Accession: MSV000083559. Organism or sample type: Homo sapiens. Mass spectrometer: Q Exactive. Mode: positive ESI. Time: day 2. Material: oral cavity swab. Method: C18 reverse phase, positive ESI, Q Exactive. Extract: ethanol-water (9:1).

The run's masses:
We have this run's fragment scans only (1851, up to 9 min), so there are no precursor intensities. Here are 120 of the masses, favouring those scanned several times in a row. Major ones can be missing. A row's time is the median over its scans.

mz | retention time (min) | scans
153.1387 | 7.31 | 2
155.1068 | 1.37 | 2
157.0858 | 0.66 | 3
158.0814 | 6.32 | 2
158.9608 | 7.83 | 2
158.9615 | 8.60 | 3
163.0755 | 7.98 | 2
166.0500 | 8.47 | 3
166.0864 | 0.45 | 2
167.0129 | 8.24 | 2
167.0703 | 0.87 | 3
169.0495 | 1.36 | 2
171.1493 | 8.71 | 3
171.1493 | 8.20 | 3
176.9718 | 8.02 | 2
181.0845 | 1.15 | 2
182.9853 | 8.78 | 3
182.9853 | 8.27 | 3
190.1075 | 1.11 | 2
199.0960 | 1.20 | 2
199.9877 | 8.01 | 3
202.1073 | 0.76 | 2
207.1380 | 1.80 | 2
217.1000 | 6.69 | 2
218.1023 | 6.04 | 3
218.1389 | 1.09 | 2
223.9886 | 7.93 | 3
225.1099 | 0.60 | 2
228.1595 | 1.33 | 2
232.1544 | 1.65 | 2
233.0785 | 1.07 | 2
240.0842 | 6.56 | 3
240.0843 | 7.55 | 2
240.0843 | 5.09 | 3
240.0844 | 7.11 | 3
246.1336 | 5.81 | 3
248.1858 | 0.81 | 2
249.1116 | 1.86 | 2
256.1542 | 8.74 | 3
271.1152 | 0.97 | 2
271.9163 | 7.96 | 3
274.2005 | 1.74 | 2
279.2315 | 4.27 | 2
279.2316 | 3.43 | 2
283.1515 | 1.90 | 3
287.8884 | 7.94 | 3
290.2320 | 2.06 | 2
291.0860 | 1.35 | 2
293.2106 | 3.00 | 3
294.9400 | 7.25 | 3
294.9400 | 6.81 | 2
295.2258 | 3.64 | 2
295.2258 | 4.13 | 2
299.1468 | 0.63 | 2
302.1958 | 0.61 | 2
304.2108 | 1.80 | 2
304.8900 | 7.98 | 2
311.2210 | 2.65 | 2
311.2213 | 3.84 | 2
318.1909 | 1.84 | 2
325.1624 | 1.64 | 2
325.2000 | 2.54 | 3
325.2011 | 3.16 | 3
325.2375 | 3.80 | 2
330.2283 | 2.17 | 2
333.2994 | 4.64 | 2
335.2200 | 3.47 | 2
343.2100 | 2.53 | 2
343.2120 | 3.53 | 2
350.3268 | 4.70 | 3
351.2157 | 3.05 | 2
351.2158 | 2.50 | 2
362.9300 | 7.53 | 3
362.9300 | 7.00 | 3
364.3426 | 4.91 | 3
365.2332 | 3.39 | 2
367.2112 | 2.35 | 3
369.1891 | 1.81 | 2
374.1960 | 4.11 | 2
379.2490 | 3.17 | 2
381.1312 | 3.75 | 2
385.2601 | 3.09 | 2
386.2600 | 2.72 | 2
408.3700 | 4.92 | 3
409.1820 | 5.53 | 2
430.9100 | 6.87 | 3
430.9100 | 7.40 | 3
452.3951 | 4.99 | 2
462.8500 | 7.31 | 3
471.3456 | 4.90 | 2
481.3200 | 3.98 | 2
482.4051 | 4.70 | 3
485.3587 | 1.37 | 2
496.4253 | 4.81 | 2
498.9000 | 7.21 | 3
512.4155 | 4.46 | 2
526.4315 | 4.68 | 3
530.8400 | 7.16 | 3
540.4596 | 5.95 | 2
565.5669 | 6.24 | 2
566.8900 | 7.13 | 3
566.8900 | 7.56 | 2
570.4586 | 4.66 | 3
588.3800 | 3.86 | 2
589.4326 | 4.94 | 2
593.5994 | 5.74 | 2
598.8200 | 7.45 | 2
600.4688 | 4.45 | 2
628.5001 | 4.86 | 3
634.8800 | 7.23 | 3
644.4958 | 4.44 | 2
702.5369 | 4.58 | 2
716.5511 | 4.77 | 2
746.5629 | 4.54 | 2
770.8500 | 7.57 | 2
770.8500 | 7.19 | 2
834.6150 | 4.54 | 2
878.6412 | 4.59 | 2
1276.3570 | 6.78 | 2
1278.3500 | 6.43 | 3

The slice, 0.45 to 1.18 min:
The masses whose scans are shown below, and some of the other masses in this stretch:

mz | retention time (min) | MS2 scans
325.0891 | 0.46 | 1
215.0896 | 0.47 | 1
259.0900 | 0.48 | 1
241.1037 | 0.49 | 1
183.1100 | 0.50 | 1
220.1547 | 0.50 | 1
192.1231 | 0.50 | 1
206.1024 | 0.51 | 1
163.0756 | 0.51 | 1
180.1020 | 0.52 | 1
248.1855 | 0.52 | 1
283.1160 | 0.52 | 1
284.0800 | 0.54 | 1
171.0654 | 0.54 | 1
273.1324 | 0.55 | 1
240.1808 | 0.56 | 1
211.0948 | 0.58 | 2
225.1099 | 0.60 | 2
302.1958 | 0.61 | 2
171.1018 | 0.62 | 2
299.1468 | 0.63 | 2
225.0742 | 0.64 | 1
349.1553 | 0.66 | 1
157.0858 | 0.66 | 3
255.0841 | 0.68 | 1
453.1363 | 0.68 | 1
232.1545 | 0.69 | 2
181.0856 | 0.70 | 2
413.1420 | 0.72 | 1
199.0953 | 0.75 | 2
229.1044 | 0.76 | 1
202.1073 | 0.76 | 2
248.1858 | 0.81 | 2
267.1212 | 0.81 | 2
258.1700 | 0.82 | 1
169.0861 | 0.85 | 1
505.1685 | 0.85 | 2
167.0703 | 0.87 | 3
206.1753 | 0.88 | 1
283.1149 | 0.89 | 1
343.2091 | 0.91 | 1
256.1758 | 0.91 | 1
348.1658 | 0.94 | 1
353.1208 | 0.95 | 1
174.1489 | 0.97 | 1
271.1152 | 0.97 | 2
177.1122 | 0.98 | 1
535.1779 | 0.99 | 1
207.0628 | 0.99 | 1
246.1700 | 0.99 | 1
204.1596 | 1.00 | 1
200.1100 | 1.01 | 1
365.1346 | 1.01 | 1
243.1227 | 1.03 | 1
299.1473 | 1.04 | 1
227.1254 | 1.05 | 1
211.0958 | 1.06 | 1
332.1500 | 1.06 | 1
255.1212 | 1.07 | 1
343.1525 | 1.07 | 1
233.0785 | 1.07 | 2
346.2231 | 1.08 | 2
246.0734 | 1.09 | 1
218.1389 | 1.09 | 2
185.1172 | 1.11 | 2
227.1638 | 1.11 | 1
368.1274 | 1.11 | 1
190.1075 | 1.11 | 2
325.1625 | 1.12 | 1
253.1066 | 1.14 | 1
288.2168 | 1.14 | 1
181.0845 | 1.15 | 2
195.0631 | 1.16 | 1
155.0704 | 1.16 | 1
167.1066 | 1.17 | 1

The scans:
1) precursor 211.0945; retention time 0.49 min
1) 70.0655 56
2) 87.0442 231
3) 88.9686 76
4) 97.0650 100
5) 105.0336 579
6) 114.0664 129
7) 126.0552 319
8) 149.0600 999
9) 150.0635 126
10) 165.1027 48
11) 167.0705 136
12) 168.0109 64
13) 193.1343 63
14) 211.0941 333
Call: Ion formula C9H16NaO4+; adduct and structure open. This ion alone may not settle the call.

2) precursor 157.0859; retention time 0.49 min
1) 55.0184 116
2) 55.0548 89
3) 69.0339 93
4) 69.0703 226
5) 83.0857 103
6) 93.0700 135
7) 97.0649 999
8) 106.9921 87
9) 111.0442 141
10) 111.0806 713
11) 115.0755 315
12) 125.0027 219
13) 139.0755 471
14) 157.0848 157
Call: Ion formula C8H13O3+; adduct and structure open. Confidence 1.00.
Peak assignments: m/z 55.0184 C3H3O+ (loss of C5H10O2); m/z 55.0548 C4H7+ (loss of C4H6O3); m/z 69.0339 C4H5O+ (loss of C4H8O2); m/z 69.0703 C5H9+ (loss of C3H4O3); m/z 83.0857 C6H11+ (loss of C2H2O3); m/z 93.0700 C7H9+ (loss of CH2O2 + H2O); m/z 97.0649 C6H9O+ (loss of C2H4O2); m/z 111.0442 C6H7O2+ (loss of C2H6O); m/z 111.0806 C7H11O+ (loss of CH2O2); m/z 115.0755 C6H11O2+ (loss of C2H2O); m/z 139.0755 C8H11O2+ (loss of H2O); m/z 157.0848 precursor

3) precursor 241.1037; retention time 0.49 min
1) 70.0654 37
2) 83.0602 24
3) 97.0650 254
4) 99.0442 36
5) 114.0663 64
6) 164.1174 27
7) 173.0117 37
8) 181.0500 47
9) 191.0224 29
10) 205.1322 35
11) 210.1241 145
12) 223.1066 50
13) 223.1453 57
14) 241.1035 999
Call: Formula: undetermined. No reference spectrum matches.

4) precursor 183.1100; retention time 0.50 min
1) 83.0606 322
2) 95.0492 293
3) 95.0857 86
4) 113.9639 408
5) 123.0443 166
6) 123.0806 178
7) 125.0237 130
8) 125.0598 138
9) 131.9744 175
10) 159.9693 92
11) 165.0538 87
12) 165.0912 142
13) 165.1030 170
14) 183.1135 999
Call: Formula: undetermined. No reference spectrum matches.

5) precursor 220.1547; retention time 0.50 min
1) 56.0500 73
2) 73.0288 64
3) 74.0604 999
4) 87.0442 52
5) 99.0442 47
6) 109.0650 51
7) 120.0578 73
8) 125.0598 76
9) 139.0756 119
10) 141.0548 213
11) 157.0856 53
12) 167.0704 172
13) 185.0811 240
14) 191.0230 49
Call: Tentative composition C10H22NO4+. Confidence 0.59.
Peak assignments: m/z 56.0500 C3H6N+ (loss of C7H16O4); m/z 73.0288 C3H5O2+ (loss of C7H17NO2); m/z 74.0604 C3H8NO+ (loss of C7H14O3); m/z 87.0442 C4H7O2+ (loss of C6H15NO2); m/z 99.0442 C5H7O2+; m/z 109.0650 C7H9O+; m/z 125.0598 C7H9O2+; m/z 139.0756 C8H11O2+; m/z 157.0856 C8H13O3+

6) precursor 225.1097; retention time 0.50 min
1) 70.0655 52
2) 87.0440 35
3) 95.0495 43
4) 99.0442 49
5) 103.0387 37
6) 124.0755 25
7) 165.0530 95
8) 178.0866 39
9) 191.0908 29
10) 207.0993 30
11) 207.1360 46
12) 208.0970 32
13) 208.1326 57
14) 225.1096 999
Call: Mass differences fit H2O to 207.0993. Small ions: 103.0387 C4H7O3+, 87.0440 C4H7O2+, 70.0655 C4H8N+. Often a marker: 70.0655 (proline immonium); isomers are possible. Formula: undetermined. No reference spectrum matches.

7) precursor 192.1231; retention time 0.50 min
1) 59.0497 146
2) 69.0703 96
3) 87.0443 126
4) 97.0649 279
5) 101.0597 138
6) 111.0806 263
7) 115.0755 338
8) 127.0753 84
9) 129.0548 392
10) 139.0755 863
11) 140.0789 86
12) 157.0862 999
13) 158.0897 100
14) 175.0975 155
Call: Ion formula C8H18NO4+; adduct and structure open. Confidence 1.00.
Peak assignments: m/z 59.0497 C3H7O+ (loss of C5H11NO3); m/z 69.0703 C5H9+ (loss of C3H9NO4); m/z 87.0443 C4H7O2+ (loss of C4H11NO2); m/z 97.0649 C6H9O+; m/z 101.0597 C5H9O2+ (loss of C3H9NO2); m/z 111.0806 C7H11O+; m/z 115.0755 C6H11O2+ (loss of C2H7NO2); m/z 127.0753 C7H11O2+; m/z 129.0548 C6H9O3+; m/z 139.0755 C8H11O2+ (loss of 2 H2O + NH3); m/z 157.0862 C8H13O3+ (loss of H2O + NH3); m/z 175.0975 C8H15O4+ (loss of NH3)

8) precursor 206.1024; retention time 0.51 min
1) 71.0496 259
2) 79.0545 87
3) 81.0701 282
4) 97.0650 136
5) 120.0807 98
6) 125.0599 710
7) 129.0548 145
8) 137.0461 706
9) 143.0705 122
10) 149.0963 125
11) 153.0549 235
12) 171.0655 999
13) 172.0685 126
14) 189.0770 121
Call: C8H16NO5+; most likely C8H12O5 as [M+NH4]+. No structure assigned. Confidence 0.96.
Peak assignments: m/z 71.0496 C4H7O+ (loss of C4H9NO4); m/z 79.0545 C6H7+; m/z 81.0701 C6H9+ (loss of C2H7NO5); m/z 97.0650 C6H9O+ (loss of C2H7NO4); m/z 125.0599 C7H9O2+; m/z 129.0548 C6H9O3+ (loss of C2H7NO2); m/z 143.0705 C7H11O3+ (loss of CH5NO2); m/z 153.0549 C8H9O3+ (loss of 2 H2O + NH3); m/z 171.0655 C8H11O4+ (loss of H2O + NH3); m/z 189.0770 C8H13O5+ (loss of NH3)

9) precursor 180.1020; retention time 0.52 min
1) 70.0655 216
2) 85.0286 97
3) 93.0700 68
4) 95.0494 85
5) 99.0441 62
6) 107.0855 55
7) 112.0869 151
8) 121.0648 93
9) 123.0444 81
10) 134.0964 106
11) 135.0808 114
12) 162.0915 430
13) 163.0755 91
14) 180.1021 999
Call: Ion formula C10H14NO2+; adduct and structure open. Confidence 0.99.
Peak assignments: m/z 70.0655 C4H8N+ (loss of C6H6O2); m/z 85.0286 C4H5O2+ (loss of C6H9N); m/z 93.0700 C7H9+ (loss of C3H5NO2); m/z 95.0494 C6H7O+ (loss of C4H7NO); m/z 99.0441 C5H7O2+ (loss of C5H7N); m/z 107.0855 C8H11+ (loss of C2H3NO2); m/z 121.0648 C8H9O+ (loss of C2H5NO); m/z 123.0444 C7H7O2+ (loss of C3H7N); m/z 134.0964 C9H12N+ (loss of CH2O2); m/z 135.0808 C9H11O+ (loss of CH3NO); m/z 162.0915 C10H12NO+ (loss of H2O); m/z 163.0755 C10H11O2+ (loss of NH3); m/z 180.1021 precursor

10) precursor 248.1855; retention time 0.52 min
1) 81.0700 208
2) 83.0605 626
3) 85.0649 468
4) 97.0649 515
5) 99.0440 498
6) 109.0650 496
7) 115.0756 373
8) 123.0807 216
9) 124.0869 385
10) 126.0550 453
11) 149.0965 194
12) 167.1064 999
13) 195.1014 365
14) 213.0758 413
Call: Tentative composition C12H26NO4+. Confidence 0.57.
Peak assignments: m/z 81.0700 C6H9+; m/z 85.0649 C5H9O+ (loss of C7H17NO3); m/z 97.0649 C6H9O+; m/z 99.0440 C5H7O2+; m/z 109.0650 C7H9O+; m/z 115.0756 C6H11O2+ (loss of C6H15NO2); m/z 149.0965 C10H13O+; m/z 167.1064 C10H15O2+

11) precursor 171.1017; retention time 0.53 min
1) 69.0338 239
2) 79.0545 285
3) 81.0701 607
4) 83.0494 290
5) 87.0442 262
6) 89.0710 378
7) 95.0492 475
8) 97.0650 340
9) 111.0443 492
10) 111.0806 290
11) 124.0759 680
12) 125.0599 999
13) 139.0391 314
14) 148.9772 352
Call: C9H15O3+; most likely C9H14O3 as [M+H]+. No structure assigned. Confidence 0.91.
Peak assignments: m/z 69.0338 C4H5O+ (loss of C5H10O2); m/z 79.0545 C6H7+ (loss of C3H8O3); m/z 81.0701 C6H9+ (loss of C3H6O3); m/z 83.0494 C5H7O+ (loss of C4H8O2); m/z 87.0442 C4H7O2+ (loss of C5H8O); m/z 95.0492 C6H7O+ (loss of C3H8O2); m/z 97.0650 C6H9O+ (loss of C3H6O2); m/z 111.0443 C6H7O2+ (loss of C3H8O); m/z 111.0806 C7H11O+ (loss of C2H4O2); m/z 125.0599 C7H9O2+ (loss of C2H6O)

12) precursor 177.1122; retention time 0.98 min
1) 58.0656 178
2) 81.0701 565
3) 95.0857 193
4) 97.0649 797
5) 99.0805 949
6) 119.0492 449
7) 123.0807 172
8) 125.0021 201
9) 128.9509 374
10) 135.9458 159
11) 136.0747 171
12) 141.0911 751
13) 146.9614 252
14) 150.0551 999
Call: C8H17O4+; most likely C8H16O4 as [M+H]+. No structure assigned. Confidence 0.98.
Peak assignments: m/z 81.0701 C6H9+; m/z 95.0857 C7H11+; m/z 97.0649 C6H9O+; m/z 99.0805 C6H11O+ (loss of C2H6O3); m/z 141.0911 C8H13O2+ (loss of 2 H2O)

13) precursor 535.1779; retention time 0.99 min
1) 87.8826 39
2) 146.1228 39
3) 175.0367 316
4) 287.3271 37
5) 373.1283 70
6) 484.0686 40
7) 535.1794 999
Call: Tentative composition C24H32NaO12+. Confidence 0.74.
Peak assignments: m/z 175.0367 C8H8NaO3+; m/z 535.1794 precursor

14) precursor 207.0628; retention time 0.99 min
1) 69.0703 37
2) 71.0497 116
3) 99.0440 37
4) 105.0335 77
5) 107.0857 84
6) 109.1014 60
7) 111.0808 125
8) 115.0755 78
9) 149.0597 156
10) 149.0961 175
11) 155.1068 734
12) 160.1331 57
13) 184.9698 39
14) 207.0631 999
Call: Tentative composition C9H12NaO4+.

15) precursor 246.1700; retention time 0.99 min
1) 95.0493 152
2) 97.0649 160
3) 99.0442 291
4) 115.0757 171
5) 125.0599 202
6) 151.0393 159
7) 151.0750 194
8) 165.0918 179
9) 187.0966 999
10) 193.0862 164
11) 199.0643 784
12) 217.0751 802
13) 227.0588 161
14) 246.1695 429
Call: C12H24NO4+; most likely C12H24NO4 as [M]+. No structure assigned. Confidence 0.77.
Structure candidates for C12H24NO4 [M]+, most likely first: 12% 2-(6-carboxyhexanoyloxy)ethyl-trimethylazanium, C[N+](C)(C)CCOC(=O)CCCCCC(=O)O (in silico); 88% none of these
Peak assignments: m/z 95.0493 C6H7O+; m/z 97.0649 C6H9O+ (loss of C6H15NO3); m/z 99.0442 C5H7O2+ (loss of C7H17NO2); m/z 115.0757 C6H11O2+ (loss of C6H13NO2); m/z 125.0599 C7H9O2+; m/z 151.0750 C9H11O2+; m/z 165.0918 C10H13O2+; m/z 187.0966 C9H15O4+ (loss of C3H9N); m/z 246.1695 precursor

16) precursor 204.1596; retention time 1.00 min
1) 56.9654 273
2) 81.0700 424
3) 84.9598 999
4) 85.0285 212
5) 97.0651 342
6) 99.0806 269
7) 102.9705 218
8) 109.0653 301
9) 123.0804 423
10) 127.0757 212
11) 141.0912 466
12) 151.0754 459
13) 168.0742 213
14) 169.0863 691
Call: C10H22NO3+; most likely C10H18O3 as [M+NH4]+. No structure assigned. Confidence 0.75.
Peak assignments: m/z 81.0700 C6H9+; m/z 85.0285 C4H5O2+; m/z 97.0651 C6H9O+; m/z 99.0806 C6H11O+ (loss of C4H11NO2); m/z 109.0653 C7H9O+; m/z 127.0757 C7H11O2+; m/z 141.0912 C8H13O2+

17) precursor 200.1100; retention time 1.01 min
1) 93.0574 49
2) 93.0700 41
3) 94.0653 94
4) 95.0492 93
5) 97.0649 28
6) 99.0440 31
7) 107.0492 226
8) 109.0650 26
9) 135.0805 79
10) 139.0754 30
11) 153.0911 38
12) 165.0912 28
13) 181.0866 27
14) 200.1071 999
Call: Candidate ion formulas, none certain: C10H18NOS+, score 0.78. Assuming C10H18NOS+: peaks explained: 135.0805 C9H11O+, 109.0650 C7H9O+, 107.0492 C7H7O+, 97.0649 C6H9O+, 95.0492 C6H7O+, 94.0653 C6H8N+, 93.0700 C7H9+. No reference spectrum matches.

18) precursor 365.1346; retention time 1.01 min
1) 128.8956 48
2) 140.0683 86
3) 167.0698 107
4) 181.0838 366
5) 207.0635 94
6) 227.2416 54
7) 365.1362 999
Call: Tentative composition C20H22NaO5+. Confidence 0.71.
Peak assignments: m/z 167.0698 C9H11O3+ (loss of C11H11NaO2); m/z 181.0838 C8H14NaO3+ (loss of C12H8O2); m/z 207.0635 C9H12NaO4+ (loss of C11H10O); m/z 365.1362 precursor

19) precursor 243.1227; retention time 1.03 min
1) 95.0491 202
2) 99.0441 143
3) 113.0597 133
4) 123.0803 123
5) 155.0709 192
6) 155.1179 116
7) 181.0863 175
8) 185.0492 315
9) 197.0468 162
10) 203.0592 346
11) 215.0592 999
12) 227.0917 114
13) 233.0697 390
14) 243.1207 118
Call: Tentative composition C12H19O5+. This ion alone may not settle the call. Some main peaks are unassigned, so the spectrum may be mixed.

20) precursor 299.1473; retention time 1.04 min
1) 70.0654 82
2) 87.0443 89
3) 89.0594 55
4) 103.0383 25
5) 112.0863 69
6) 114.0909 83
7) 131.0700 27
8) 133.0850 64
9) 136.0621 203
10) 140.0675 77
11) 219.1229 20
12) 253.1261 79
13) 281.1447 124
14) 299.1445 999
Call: Small ions: 112.0863 C5H10N3+, 103.0383 C4H7O3+, 89.0594 C4H9O2+, 87.0443 C4H7O2+, 70.0654 C4H8N+. Often a marker: 89.0594 (polyethylene glycol unit), 70.0654 (proline immonium); isomers are possible. Formula: undetermined. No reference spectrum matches.

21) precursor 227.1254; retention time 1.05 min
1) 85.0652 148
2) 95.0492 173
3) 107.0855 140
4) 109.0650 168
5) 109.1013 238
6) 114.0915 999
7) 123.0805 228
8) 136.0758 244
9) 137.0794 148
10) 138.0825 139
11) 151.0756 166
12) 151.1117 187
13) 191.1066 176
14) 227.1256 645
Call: Small ions: 85.0652 C5H9O+. Formula: undetermined. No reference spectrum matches.

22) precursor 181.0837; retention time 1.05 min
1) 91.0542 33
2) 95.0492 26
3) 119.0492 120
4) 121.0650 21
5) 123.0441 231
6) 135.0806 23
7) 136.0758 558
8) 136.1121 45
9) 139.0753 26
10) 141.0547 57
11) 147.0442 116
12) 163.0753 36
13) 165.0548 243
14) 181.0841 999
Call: Tentative composition C8H14NaO3+. This scan alone may not settle the call.

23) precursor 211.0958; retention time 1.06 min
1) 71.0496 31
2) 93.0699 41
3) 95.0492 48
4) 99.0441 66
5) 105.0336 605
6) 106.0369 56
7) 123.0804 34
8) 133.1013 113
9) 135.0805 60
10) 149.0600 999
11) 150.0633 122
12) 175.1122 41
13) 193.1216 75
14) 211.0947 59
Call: Tentatively 2-(2-Hydroxyethoxy)ethyl benzoate, O=C(OCCOCCO)c1ccccc1 or a related isomer (C11H14O4, [M+H]+). Confidence 0.52. Class: Benzene and substituted derivatives.
Structure candidates for C11H14O4 [M+H]+, most likely first: 43% 2-(2-Hydroxyethoxy)ethyl benzoate, O=C(OCCOCCO)c1ccccc1; 57% none of these
Peak assignments: m/z 93.0699 C7H9+ (loss of C4H6O4); m/z 95.0492 C6H7O+ (loss of C5H8O3); m/z 99.0441 C5H7O2+ (loss of C6H8O2); m/z 105.0336 C7H5O+ (loss of C4H10O3); m/z 133.1013 C10H13+ (loss of CH2O4); m/z 135.0805 C9H11O+ (loss of C2H4O3); m/z 149.0600 C9H9O2+ (loss of C2H6O2); m/z 211.0947 precursor

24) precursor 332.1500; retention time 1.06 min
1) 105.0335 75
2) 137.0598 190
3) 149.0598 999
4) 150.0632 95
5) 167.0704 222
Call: Tentatively Diethylene glycol dibenzoate, O=C(OCCOCCOC(=O)c1ccccc1)c1ccccc1 (C18H18O5, [M+NH4]+). Confidence 0.68. Class: Benzene and substituted derivatives.
Structure candidates for C18H18O5 [M+NH4]+, most likely first: 68% Diethylene glycol dibenzoate, O=C(OCCOCCOC(=O)c1ccccc1)c1ccccc1; 32% none of these
Peak assignments: m/z 105.0335 C7H5O+; m/z 137.0598 C8H9O2+ (loss of C10H13NO3); m/z 149.0598 C9H9O2+ (loss of C9H13NO3); m/z 167.0704 C9H11O3+ (loss of C9H11NO2)

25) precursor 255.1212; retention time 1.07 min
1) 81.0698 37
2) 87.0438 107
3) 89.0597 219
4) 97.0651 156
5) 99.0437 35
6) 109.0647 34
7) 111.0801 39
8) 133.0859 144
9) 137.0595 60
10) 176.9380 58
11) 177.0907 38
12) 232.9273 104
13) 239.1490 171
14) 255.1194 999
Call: Tentative composition C11H20NaO5+. This scan alone may not settle the call. Confidence 0.69.
Peak assignments: m/z 81.0698 C6H9+ (loss of C5H11NaO5); m/z 87.0438 C4H7O2+ (loss of C7H13NaO3); m/z 89.0597 C4H9O2+ (loss of C7H11NaO3); m/z 97.0651 C6H9O+ (loss of C5H11NaO4); m/z 99.0437 C5H7O2+ (loss of C6H13NaO3); m/z 109.0647 C7H9O+; m/z 111.0801 C7H11O+ (loss of C4H9NaO4); m/z 133.0859 C6H13O3+ (loss of C5H7NaO2); m/z 137.0595 C8H9O2+; m/z 177.0907 C11H13O2+; m/z 255.1194 precursor

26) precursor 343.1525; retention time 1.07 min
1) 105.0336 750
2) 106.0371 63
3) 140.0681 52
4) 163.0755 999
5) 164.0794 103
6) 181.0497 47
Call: Tentatively Di(propylene glycol) dibenzoate, CC(COCC(C)OC(=O)c1ccccc1)OC(=O)c1ccccc1 (C20H22O5, [M+H]+). Confidence 0.61. Class: Benzene and substituted derivatives.
Structure candidates for C20H22O5 [M+H]+, most likely first: 61% Di(propylene glycol) dibenzoate, CC(COCC(C)OC(=O)c1ccccc1)OC(=O)c1ccccc1; 11% 2-(2-benzoyloxypropoxy)propyl benzoate, CC(COC(=O)c1ccccc1)OCC(C)OC(=O)c1ccccc1; 10% 3-(3-benzoyloxypropoxy)propyl benzoate, O=C(OCCCOCCCOC(=O)c1ccccc1)c1ccccc1; 9% 2-(1-benzoyloxypropan-2-yloxy)propyl benzoate, CC(COC(=O)c1ccccc1)OC(C)COC(=O)c1ccccc1; 9% none of these
Peak assignments: m/z 105.0336 C7H5O+; m/z 163.0755 C10H11O2+ (loss of C10H12O3); m/z 181.0497 C9H9O4+ (loss of C11H14O)

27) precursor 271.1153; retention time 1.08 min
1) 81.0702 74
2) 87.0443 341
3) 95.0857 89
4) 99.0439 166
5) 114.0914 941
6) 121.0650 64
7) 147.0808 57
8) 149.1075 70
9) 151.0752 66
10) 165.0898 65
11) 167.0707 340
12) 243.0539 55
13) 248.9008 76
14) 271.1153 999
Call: Tentative composition C11H20NaO6+. This scan alone may not settle the call.

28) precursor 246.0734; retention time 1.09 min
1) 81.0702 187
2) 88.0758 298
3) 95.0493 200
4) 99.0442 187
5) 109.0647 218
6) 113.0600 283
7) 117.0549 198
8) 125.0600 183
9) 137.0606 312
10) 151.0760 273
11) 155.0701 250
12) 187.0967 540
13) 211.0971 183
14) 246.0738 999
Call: Tentative composition C11H13NNaO4+. This scan alone may not settle the call. Confidence 0.84.
Peak assignments: m/z 81.0702 C6H9+ (loss of C5H4NNaO4); m/z 88.0758 C4H10NO+ (loss of C7H3NaO3); m/z 95.0493 C6H7O+ (loss of C5H6NNaO3); m/z 99.0442 C5H7O2+ (loss of C6H6NNaO2); m/z 109.0647 C7H9O+ (loss of C4H4NNaO3); m/z 113.0600 C6H9O2+ (loss of C5H4NNaO2); m/z 117.0549 C5H9O3+ (loss of C6H4NNaO); m/z 125.0600 C7H9O2+ (loss of C4H4NNaO2); m/z 137.0606 C8H9O2+ (loss of C3H4NNaO2); m/z 151.0760 C9H11O2+ (loss of C2H2NNaO2); m/z 155.0701 C8H11O3+ (loss of C3H2NNaO); m/z 246.0738 precursor

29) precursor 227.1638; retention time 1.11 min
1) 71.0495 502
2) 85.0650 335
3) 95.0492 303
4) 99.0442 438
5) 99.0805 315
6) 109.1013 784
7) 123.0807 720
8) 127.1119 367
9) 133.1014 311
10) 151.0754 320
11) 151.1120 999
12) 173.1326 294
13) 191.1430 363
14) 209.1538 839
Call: Mass differences fit H2O to 209.1538, 2 H2O to 191.1430, 3 H2O to 173.1326. Small ions: 109.1013 C8H13+, 71.0495 C4H7O+. Formula: undetermined. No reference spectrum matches.

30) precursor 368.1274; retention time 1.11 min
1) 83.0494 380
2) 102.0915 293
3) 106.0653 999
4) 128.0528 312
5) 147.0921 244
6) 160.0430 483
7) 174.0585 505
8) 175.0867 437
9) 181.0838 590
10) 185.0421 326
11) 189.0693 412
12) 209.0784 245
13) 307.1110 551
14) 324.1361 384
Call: C16H22N3O5S+; most likely C16H21N3O5S as [M+H]+. No structure assigned. Confidence 0.78. Class: Carboxylic acids and derivatives.
Structure candidates for C16H21N3O5S [M+H]+, most likely first: 43% CC1(C)SC(C(NC(=O)C(N)c2ccccc2)C(=O)O)NC1C(=O)O; 3% CC(C)(S)C(N=CC(NC(=O)C(N)c1ccccc1)C(=O)O)C(=O)O (in silico); 54% none of these
Peak assignments: m/z 83.0494 C5H7O+; m/z 102.0915 C5H12NO+; m/z 106.0653 C7H8N+; m/z 128.0528 C6H10NS+; m/z 147.0921 C9H11N2+; m/z 160.0430 C6H10NO2S+; m/z 174.0585 C7H12NO2S+ (loss of C9H10N2O3); m/z 175.0867 C10H11N2O+ (loss of C6H11NO4S); m/z 181.0838 C8H11N3O2+•; m/z 185.0421 C12H9S+ (loss of C4H13N3O5); m/z 209.0784 C9H11N3O3+•; m/z 307.1110 C15H19N2O3S+ (loss of CH3NO2); m/z 324.1361 C15H22N3O3S+ (loss of CO2)

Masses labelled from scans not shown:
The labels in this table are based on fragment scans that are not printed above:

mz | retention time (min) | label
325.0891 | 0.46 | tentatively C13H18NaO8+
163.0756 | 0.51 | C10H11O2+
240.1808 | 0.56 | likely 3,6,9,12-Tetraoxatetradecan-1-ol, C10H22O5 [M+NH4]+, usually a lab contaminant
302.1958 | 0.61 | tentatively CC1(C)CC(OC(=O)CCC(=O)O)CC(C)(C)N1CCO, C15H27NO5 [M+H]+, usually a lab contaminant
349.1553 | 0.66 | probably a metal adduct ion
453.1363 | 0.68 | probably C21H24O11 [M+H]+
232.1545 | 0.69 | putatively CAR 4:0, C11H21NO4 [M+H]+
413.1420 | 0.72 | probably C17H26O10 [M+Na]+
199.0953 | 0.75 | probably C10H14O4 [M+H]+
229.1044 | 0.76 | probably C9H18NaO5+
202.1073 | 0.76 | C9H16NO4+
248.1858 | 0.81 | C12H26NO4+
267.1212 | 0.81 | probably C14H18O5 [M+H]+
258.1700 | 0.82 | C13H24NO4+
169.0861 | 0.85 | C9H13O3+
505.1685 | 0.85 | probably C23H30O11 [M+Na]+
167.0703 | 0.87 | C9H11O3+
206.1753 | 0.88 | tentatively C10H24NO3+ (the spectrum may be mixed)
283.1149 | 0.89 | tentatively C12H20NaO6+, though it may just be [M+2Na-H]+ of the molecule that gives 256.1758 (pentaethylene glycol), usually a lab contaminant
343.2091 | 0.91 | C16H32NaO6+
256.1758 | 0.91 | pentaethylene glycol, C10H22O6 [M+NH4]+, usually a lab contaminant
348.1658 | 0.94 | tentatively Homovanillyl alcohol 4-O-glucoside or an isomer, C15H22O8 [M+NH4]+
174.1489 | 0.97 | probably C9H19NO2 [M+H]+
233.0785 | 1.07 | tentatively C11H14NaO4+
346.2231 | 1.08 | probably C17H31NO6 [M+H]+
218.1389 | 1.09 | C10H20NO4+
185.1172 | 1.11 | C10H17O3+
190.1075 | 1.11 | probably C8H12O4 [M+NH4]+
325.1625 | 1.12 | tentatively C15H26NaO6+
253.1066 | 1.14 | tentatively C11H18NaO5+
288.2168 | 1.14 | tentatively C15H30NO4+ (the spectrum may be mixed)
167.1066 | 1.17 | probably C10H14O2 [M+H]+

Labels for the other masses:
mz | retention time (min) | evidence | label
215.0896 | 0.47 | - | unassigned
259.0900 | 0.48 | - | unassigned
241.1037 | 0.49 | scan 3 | unassigned
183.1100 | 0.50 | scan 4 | unassigned
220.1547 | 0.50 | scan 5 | tentatively C10H22NO4+
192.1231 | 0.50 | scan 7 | C8H18NO4+
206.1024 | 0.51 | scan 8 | probably C8H12O5 [M+NH4]+
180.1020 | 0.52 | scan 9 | C10H14NO2+
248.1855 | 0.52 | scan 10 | tentatively C12H26NO4+
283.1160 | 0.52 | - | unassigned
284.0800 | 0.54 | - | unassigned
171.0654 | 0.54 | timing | probably [M+H-H2O]+ of the molecule that gives 206.1024 (C8H12O5)
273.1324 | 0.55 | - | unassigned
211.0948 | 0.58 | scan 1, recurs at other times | probably C9H16NaO4+ (perhaps background, or a peak's tail)
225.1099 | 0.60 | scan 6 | unassigned
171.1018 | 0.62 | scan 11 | probably C9H14O3 [M+H]+
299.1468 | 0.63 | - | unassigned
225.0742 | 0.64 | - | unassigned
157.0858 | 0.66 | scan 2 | C8H13O3+
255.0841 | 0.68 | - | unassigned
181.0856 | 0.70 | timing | probably [M+H-H2O]+ of the molecule that gives 199.0953 (C10H14O4)
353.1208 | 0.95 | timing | probably [M+Na]+ of the molecule that gives 348.1658 (tentatively Homovanillyl alcohol 4-O-glucoside or an isomer)
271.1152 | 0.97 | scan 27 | tentatively C11H20NaO6+
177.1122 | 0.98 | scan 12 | probably C8H16O4 [M+H]+
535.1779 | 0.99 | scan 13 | tentatively C24H32NaO12+
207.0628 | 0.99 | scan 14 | tentatively C9H12NaO4+
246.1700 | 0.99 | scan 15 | probably C12H24NO4 [M]+
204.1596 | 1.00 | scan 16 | probably C10H18O3 [M+NH4]+
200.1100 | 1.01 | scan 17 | unassigned
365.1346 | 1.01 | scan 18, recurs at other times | tentatively C20H22NaO5+ (perhaps background, or a peak's tail)
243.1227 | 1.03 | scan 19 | tentatively C12H19O5+ (the spectrum may be mixed)
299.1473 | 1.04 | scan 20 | unassigned
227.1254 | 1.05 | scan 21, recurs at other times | unassigned (perhaps background, or a peak's tail)
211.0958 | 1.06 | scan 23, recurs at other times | tentatively 2-(2-Hydroxyethoxy)ethyl benzoate or an isomer, C11H14O4 [M+H]+, usually a lab contaminant (perhaps background, or a peak's tail)
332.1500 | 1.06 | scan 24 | tentatively Diethylene glycol dibenzoate, C18H18O5 [M+NH4]+, usually a lab contaminant
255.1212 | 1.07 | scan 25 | tentatively C11H20NaO5+
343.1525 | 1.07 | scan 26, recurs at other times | tentatively Di(propylene glycol) dibenzoate, C20H22O5 [M+H]+, usually a lab contaminant (perhaps background, or a peak's tail)
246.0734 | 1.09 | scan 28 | tentatively C11H13NNaO4+
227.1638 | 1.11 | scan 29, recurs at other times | unassigned (perhaps background, or a peak's tail)
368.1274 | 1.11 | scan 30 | probably C16H21N3O5S [M+H]+
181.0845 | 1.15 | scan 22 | tentatively C8H14NaO3+
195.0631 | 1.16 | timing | probably [M+Na]+ of the molecule that gives 190.1075 (C8H12O4)
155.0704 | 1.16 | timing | probably [M+H-H2O]+ of the molecule that gives 190.1075 (C8H12O4)

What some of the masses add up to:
- At 0.51 min, 2 masses probably come from one molecule, C8H12O5: 206.1024 [M+NH4]+ and 171.0654 [M+H-H2O]+.
- At 0.75 min, 2 masses probably come from one molecule, C10H14O4: 199.0953 [M+H]+ and 181.0856 [M+H-H2O]+.
- At 0.94 min, 2 masses probably come from one molecule, tentatively Homovanillyl alcohol 4-O-glucoside or an isomer (C15H22O8): 348.1658 [M+NH4]+ and 353.1208 [M+Na]+.
- At 1.11 min, 3 masses probably come from one molecule, C8H12O4: 190.1075 [M+NH4]+, 195.0631 [M+Na]+ and 155.0704 [M+H-H2O]+.